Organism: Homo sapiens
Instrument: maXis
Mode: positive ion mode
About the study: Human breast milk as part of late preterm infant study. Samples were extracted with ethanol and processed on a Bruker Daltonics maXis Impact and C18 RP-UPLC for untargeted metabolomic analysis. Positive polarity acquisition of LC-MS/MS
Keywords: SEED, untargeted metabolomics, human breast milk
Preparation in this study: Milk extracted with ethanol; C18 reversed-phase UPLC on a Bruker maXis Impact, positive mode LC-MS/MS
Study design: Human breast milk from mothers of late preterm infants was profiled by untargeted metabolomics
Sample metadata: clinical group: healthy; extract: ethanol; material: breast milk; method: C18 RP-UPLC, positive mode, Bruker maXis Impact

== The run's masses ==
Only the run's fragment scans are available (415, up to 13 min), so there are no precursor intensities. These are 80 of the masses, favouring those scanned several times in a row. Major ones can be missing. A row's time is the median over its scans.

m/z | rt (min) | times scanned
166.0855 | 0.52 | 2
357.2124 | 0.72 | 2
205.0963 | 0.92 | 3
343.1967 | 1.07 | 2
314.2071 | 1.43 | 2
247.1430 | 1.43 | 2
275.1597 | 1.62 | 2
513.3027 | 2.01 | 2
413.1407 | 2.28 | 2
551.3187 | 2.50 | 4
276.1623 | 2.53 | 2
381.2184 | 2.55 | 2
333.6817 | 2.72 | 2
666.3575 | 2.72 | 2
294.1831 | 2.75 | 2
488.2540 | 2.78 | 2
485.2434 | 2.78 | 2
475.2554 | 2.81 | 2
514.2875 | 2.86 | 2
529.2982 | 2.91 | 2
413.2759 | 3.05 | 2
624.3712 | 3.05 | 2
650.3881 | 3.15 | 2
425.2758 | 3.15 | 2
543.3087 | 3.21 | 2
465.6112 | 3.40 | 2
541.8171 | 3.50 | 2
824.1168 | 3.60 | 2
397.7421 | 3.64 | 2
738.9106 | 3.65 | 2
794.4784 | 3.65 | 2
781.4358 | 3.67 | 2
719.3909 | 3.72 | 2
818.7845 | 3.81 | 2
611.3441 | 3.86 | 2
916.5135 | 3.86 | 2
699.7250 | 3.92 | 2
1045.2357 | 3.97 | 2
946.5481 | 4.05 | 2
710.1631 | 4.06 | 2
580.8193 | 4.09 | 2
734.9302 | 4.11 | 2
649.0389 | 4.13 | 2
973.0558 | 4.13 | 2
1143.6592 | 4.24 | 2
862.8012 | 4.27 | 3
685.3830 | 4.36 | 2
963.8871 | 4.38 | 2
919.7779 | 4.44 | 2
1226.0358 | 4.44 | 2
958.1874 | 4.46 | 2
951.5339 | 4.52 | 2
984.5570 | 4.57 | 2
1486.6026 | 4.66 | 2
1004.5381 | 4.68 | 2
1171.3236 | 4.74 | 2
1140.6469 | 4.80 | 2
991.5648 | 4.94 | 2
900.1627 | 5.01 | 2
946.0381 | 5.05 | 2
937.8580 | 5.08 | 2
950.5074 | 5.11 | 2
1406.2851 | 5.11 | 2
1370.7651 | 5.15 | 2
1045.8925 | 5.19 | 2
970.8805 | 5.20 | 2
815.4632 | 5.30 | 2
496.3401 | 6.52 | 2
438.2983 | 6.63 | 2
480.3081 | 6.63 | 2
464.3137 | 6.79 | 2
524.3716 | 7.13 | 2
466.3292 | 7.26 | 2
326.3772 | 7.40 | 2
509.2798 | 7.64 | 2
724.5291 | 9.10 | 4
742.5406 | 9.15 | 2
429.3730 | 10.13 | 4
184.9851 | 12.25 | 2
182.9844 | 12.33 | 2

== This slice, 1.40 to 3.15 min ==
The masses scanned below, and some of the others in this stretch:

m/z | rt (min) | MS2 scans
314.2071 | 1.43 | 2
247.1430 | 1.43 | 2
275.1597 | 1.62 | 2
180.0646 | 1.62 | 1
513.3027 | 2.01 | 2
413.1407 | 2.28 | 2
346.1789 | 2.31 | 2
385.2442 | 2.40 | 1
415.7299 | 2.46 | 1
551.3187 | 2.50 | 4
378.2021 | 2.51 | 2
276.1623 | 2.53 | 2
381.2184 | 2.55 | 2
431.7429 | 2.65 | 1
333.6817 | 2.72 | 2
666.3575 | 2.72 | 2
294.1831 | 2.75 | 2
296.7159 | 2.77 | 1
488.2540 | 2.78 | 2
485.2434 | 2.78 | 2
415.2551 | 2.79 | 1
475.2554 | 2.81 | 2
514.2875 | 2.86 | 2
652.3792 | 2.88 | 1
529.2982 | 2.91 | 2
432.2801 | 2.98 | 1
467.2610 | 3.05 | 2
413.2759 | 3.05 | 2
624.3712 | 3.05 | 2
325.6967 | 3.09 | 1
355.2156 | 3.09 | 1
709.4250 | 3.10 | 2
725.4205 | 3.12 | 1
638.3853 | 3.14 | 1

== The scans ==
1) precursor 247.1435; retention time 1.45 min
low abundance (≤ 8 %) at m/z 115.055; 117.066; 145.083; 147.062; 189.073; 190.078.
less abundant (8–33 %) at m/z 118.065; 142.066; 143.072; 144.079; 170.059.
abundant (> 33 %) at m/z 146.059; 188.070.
The ion is C14H19N2O2+. (p = 1.00). Likely class: Carboxylic acids and derivatives.
Fragment ions: 188.070 C11H10NO2+ (C3H9N lost) | 170.059 C11H8NO+ | 146.059 C9H8NO+ | 144.079 C10H10N+ | 143.072 C10H9N+• | 118.065 C8H8N+

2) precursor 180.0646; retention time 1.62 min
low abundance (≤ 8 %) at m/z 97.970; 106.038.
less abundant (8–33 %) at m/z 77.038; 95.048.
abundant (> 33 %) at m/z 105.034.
The ion is C9H10NO3+. (p = 1.00). Likely class: Benzene and substituted derivatives.
Fragment ions: 105.034 C7H5O+ (C2H5NO2 lost) | 95.048 C6H7O+ (C3H3NO2 lost) | 77.038 C6H5+

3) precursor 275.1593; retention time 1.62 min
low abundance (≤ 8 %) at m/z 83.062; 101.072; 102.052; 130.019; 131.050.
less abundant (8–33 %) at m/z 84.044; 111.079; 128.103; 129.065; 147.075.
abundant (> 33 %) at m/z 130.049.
Likely formula C12H22N2O5 ([M+H]+, ion C12H23N2O5+). (p = 0.99). Likely class: Carboxylic acids and derivatives.
Fragment ions: 147.075 C5H11N2O3+ | 130.049 C5H8NO3+ | 129.065 C5H9N2O2+ | 111.079 C7H11O+ | 84.044 C4H6NO+

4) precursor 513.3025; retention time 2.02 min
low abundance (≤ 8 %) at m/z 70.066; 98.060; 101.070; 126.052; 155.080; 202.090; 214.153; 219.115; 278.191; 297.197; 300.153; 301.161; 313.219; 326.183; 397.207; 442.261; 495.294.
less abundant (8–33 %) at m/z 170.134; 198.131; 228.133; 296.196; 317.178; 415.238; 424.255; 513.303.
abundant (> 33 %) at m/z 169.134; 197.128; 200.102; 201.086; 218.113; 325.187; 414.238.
Likely formula C23H40N6O7 ([M+H]+, ion C23H41N6O7+). (p = 0.98). Likely class: Polypeptides.
Chance of each structure for C23H40N6O7 [M+H]+: CC(NC(=O)C(CCC(N)=O)NC(=O)C(NC(=O)C1CCCN1C(=O)C(N)C(C)C)C(C)C)C(=O)O (in silico), p=0.21 | other, p=0.79
Fragment ions: 513.303 precursor | 424.255 C20H34N5O5+ (C3H7NO2 lost) | 414.238 C21H30N6O3+• | 397.207 C18H29N4O6+ | 296.196 C15H26N3O3+ | 228.133 C10H18N3O3+ | 200.102 C8H14N3O3+ | 197.128 C10H17N2O2+ | 169.134 C9H17N2O+ | 101.070 C4H9N2O+ | 98.060 C5H8NO+

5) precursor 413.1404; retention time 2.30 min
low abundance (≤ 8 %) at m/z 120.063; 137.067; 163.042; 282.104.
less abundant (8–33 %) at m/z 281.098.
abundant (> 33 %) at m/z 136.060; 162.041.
Putatively N6-Threonylcarbamoyladenosine (C15H20N6O8, [M+H]+): OC(=O)C(NC(=O)Nc1ncnc2c1ncn2C1OC(CO)C(O)C1O)C(C)O. (Nucleosides, nucleotides, and analogues > Purine nucleosides).
Fragment ions: 281.098 C10H13N6O4+ (*n1cnc2c(NC(=O)NC(C(=O)O)C(C)O)ncnc21) | 162.041 C6H4N5O+

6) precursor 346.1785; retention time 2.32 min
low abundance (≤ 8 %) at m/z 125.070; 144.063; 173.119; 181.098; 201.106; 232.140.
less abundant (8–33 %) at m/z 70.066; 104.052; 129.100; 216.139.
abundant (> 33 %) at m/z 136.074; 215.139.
Likely formula C15H27N3O4S ([M+H]+, ion C15H28N3O4S+). (p = 0.96).
Chance of each structure for C15H27N3O4S [M+H]+: Met-Pro-Val, CSCCC(N)C(=O)N1CCCC1C(=O)NC(C(=O)O)C(C)C, p=0.49 | other, p=0.51
Fragment ions: 216.139 C14H18NO+ | 215.139 C10H19N2O3+ | 201.106 C9H17N2OS+ | 136.074 C8H10NO+ | 129.100 C6H13N2O+ | 125.070 C6H9N2O+ | 104.052 C4H10NS+ | 70.066 C4H8N+

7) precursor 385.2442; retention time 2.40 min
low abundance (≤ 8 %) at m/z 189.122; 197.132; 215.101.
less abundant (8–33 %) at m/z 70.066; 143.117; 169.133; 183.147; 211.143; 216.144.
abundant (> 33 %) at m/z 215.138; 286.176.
Likely formula C18H32N4O5 ([M+H]+, ion C18H33N4O5+). (p = 0.93). Likely class: Polypeptides.
Fragment ions: 215.138 C10H19N2O3+ | 215.101 C9H15N2O4+ | 197.132 C15H17+ | 189.122 C8H17N2O3+ | 169.133 C9H17N2O+ | 143.117 C7H15N2O+ | 70.066 C4H8N+

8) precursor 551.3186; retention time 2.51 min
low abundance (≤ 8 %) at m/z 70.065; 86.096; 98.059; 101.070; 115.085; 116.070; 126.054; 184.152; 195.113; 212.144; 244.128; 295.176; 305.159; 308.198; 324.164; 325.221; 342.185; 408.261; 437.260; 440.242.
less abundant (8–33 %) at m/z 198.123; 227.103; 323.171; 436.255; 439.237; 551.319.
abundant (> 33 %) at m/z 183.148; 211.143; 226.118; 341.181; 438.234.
Likely formula C26H42N6O7 ([M+H]+, ion C26H43N6O7+). (p = 0.99). Likely class: Polypeptides.
Chance of each structure for C26H42N6O7 [M+H]+: CCC(C)C(N)C(=O)N1CCCC1C(=O)N1CCCC1C(=O)NC(CCC(N)=O)C(=O)N1CCCC1C(=O)O (in silico), p=0.08 | CC(C)CC(N)C(=O)N1CCCC1C(=O)N1CCCC1C(=O)NC(CCC(N)=O)C(=O)N1CCCC1C(=O)O (in silico), p=0.04 | other, p=0.88
Fragment ions: 551.319 precursor | 408.261 C25H34N3O2+ | 341.181 C15H25N4O5+ | 324.164 C14H22N5O4+ | 198.123 C9H16N3O2+ | 195.113 C10H15N2O2+ | 126.054 C6H8NO2+ | 86.096 C5H12N+ | 70.065 C4H8N+

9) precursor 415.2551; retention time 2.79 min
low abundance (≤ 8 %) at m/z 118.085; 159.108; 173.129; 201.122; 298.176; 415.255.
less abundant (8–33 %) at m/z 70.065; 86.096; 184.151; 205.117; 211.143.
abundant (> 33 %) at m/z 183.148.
Likely formula C19H34N4O6 ([M+H]+, ion C19H35N4O6+). (p = 1.00). Likely class: Polypeptides.
Chance of each structure for C19H34N4O6 [M+H]+: CCC(C)C(NC(=O)C1CCCN1)C(=O)NC(CO)C(=O)NC(C(=O)O)C(C)C (in silico), p=0.13 | CC(C)CC(NC(=O)C1CCCN1)C(=O)NC(CO)C(=O)NC(C(=O)O)C(C)C (in silico), p=0.08 | other, p=0.79
Fragment ions: 415.255 precursor | 205.117 C8H17N2O4+ | 201.122 C9H17N2O3+ | 118.085 C5H12NO2+ | 86.096 C5H12N+ | 70.065 C4H8N+

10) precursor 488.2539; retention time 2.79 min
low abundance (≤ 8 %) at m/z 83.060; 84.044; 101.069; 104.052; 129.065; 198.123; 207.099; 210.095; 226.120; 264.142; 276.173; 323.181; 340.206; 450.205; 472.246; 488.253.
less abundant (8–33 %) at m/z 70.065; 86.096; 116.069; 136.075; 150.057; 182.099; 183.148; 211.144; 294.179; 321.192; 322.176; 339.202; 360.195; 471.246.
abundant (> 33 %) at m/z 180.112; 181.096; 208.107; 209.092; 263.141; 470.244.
Likely formula C21H37N5O6S ([M+H]+, ion C21H38N5O6S+). (p = 0.98). Likely class: Polypeptides.
Fragment ions: 488.253 precursor | 470.244 C21H36N5O5S+ (H2O lost) | 294.179 C15H24N3O3+ | 209.092 C10H13N2O3+ | 208.107 C10H14N3O2+ | 198.123 C9H16N3O2+ | 181.096 C9H13N2O2+ | 180.112 C9H14N3O+ | 150.057 C5H12NO2S+ | 136.075 C8H10NO+ | 129.065 C5H9N2O2+ | 116.069 C5H10NO2+ | 86.096 C5H12N+ | 83.060 C4H7N2+ | 70.065 C4H8N+

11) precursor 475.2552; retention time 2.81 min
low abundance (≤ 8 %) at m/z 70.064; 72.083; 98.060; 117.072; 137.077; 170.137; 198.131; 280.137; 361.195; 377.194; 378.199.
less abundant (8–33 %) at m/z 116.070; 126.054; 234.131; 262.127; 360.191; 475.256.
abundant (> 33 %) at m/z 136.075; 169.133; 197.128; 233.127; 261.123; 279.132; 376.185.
Likely formula C24H34N4O6 ([M+H]+, ion C24H35N4O6+). (p = 0.98). Likely class: Polypeptides.
Chance of each structure for C24H34N4O6 [M+H]+: CC(C)C(N)C(=O)N1CCCC1C(=O)NC(Cc1ccc(O)cc1)C(=O)N1CCCC1C(=O)O (in silico), p=0.23 | other, p=0.77
Fragment ions: 475.256 precursor | 376.185 C19H26N3O5+ (C5H9NO lost) | 360.191 C19H26N3O4+ | 279.132 C14H19N2O4+ | 261.123 C14H17N2O3+ | 233.127 C13H17N2O2+ | 197.128 C10H17N2O2+ | 169.133 C9H17N2O+ | 136.075 C8H10NO+ | 126.054 C6H8NO2+ | 116.070 C5H10NO2+ | 70.064 C4H8N+

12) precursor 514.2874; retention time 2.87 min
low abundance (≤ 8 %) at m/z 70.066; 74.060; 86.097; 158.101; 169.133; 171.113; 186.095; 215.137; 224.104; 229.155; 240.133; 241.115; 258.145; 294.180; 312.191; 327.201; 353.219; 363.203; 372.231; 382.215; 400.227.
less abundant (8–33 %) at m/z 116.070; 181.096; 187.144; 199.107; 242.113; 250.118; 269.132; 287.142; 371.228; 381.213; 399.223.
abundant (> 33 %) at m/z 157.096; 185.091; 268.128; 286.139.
Likely formula C23H39N5O8 ([M+H]+, ion C23H40N5O8+). (p = 1.00). Likely class: Polypeptides.
Chance of each structure for C23H39N5O8 [M+H]+: CCC(C)C(NC(=O)C(NC(=O)C1CCCN1C(=O)C(N)CO)C(C)O)C(=O)N1CCCC1C(=O)O (in silico), p=0.07 | CC(C)CC(NC(=O)C(NC(=O)C1CCCN1C(=O)C(N)CO)C(C)O)C(=O)N1CCCC1C(=O)O (in silico), p=0.04 | other, p=0.89
Fragment ions: 399.223 C18H31N4O6+ | 381.213 C18H29N4O5+ | 294.180 C15H24N3O3+ | 268.128 C12H18N3O4+ | 250.118 C12H16N3O3+ | 242.113 C10H16N3O4+ | 229.155 C11H21N2O3+ | 199.107 C9H15N2O3+ | 187.144 C9H19N2O2+ | 185.091 C8H13N2O3+ | 181.096 C9H13N2O2+ | 171.113 C8H15N2O2+ | 169.133 C9H17N2O+ | 157.096 C7H13N2O2+ | 116.070 C5H10NO2+ | 86.097 C5H12N+

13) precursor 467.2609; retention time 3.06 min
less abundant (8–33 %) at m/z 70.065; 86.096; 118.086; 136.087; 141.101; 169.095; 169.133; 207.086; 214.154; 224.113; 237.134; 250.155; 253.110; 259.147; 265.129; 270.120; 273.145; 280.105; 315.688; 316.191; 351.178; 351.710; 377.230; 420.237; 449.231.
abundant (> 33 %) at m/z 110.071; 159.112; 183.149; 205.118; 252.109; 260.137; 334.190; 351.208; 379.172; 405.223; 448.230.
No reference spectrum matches. No confident formula. Fragments with one fitting formula: 118.086 C5H12NO2+, 86.096 C5H12N+, 70.065 C4H8N+. Often a marker: 70.065 (proline immonium); isomers are possible.

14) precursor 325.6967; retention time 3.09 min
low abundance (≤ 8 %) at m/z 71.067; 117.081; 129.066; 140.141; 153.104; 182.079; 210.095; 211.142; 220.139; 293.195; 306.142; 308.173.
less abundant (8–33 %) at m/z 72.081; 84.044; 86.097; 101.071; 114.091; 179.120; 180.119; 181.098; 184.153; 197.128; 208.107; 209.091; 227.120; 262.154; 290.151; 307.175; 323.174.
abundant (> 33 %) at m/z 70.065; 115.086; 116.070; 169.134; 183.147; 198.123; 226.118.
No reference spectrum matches. No confident formula. Fragments with one fitting formula: 116.070 C5H10NO2+, 115.086 C5H11N2O+, 101.071 C4H9N2O+, 86.097 C5H12N+, 84.044 C4H6NO+, 72.081 C4H10N+, 70.065 C4H8N+. Often a marker: 86.097 (leucine or isoleucine immonium), 70.065 (proline immonium); isomers are possible.

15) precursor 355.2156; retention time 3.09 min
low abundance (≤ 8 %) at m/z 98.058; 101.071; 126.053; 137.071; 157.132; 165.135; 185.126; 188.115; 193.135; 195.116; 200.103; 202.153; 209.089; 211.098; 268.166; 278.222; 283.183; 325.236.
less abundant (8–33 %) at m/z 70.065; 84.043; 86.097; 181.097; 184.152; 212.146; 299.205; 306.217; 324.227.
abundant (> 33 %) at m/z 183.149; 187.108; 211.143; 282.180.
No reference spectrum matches. No confident formula. Fragments with one fitting formula: 84.043 C4H6NO+, 70.065 C4H8N+. Often a marker: 70.065 (proline immonium); isomers are possible.

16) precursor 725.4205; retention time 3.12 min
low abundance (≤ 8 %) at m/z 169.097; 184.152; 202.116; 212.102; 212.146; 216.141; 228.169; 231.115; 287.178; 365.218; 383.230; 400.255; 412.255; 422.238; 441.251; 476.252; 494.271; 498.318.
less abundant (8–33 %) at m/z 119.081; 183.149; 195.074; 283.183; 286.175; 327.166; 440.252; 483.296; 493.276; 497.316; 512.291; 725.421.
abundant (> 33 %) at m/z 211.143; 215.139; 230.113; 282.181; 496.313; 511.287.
Likely formula C33H56N8O10 ([M+H]+, ion C33H57N8O10+). (p = 0.78). Likely class: Polypeptides.
Fragment ions: 725.421 precursor | 440.252 C25H34N3O4+ | 282.181 C14H24N3O3+ | 215.139 C10H19N2O3+ | 195.074 C9H11N2O3+ | 119.081 C4H11N2O2+

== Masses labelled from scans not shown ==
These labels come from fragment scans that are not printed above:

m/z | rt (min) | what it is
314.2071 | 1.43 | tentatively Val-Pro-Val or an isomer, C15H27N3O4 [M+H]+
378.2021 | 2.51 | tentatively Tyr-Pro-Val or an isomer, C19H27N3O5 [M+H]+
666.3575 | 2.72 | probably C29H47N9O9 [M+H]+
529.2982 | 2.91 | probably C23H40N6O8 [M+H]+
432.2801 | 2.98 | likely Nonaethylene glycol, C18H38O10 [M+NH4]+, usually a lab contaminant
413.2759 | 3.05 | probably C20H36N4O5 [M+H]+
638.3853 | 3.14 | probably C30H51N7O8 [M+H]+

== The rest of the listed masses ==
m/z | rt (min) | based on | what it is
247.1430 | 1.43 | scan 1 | C14H19N2O2+
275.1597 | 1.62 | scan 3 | probably C12H22N2O5 [M+H]+
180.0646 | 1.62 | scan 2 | C9H10NO3+
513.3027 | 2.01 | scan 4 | probably C23H40N6O7 [M+H]+
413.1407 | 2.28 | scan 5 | putatively N6-Threonylcarbamoyladenosine, C15H20N6O8 [M+H]+
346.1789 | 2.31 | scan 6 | probably C15H27N3O4S [M+H]+
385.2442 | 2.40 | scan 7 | probably C18H32N4O5 [M+H]+
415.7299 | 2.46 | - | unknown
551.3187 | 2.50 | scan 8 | probably C26H42N6O7 [M+H]+
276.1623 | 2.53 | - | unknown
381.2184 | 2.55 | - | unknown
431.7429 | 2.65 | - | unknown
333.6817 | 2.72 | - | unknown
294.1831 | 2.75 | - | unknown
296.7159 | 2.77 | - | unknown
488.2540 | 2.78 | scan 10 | probably C21H37N5O6S [M+H]+
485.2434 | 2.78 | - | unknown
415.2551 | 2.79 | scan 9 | probably C19H34N4O6 [M+H]+
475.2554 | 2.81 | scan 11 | probably C24H34N4O6 [M+H]+
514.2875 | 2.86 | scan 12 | probably C23H39N5O8 [M+H]+
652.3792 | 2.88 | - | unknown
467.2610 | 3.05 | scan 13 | unknown
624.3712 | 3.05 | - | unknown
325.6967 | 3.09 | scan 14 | unknown
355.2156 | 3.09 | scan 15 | unknown
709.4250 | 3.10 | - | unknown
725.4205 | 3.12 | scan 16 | probably C33H56N8O10 [M+H]+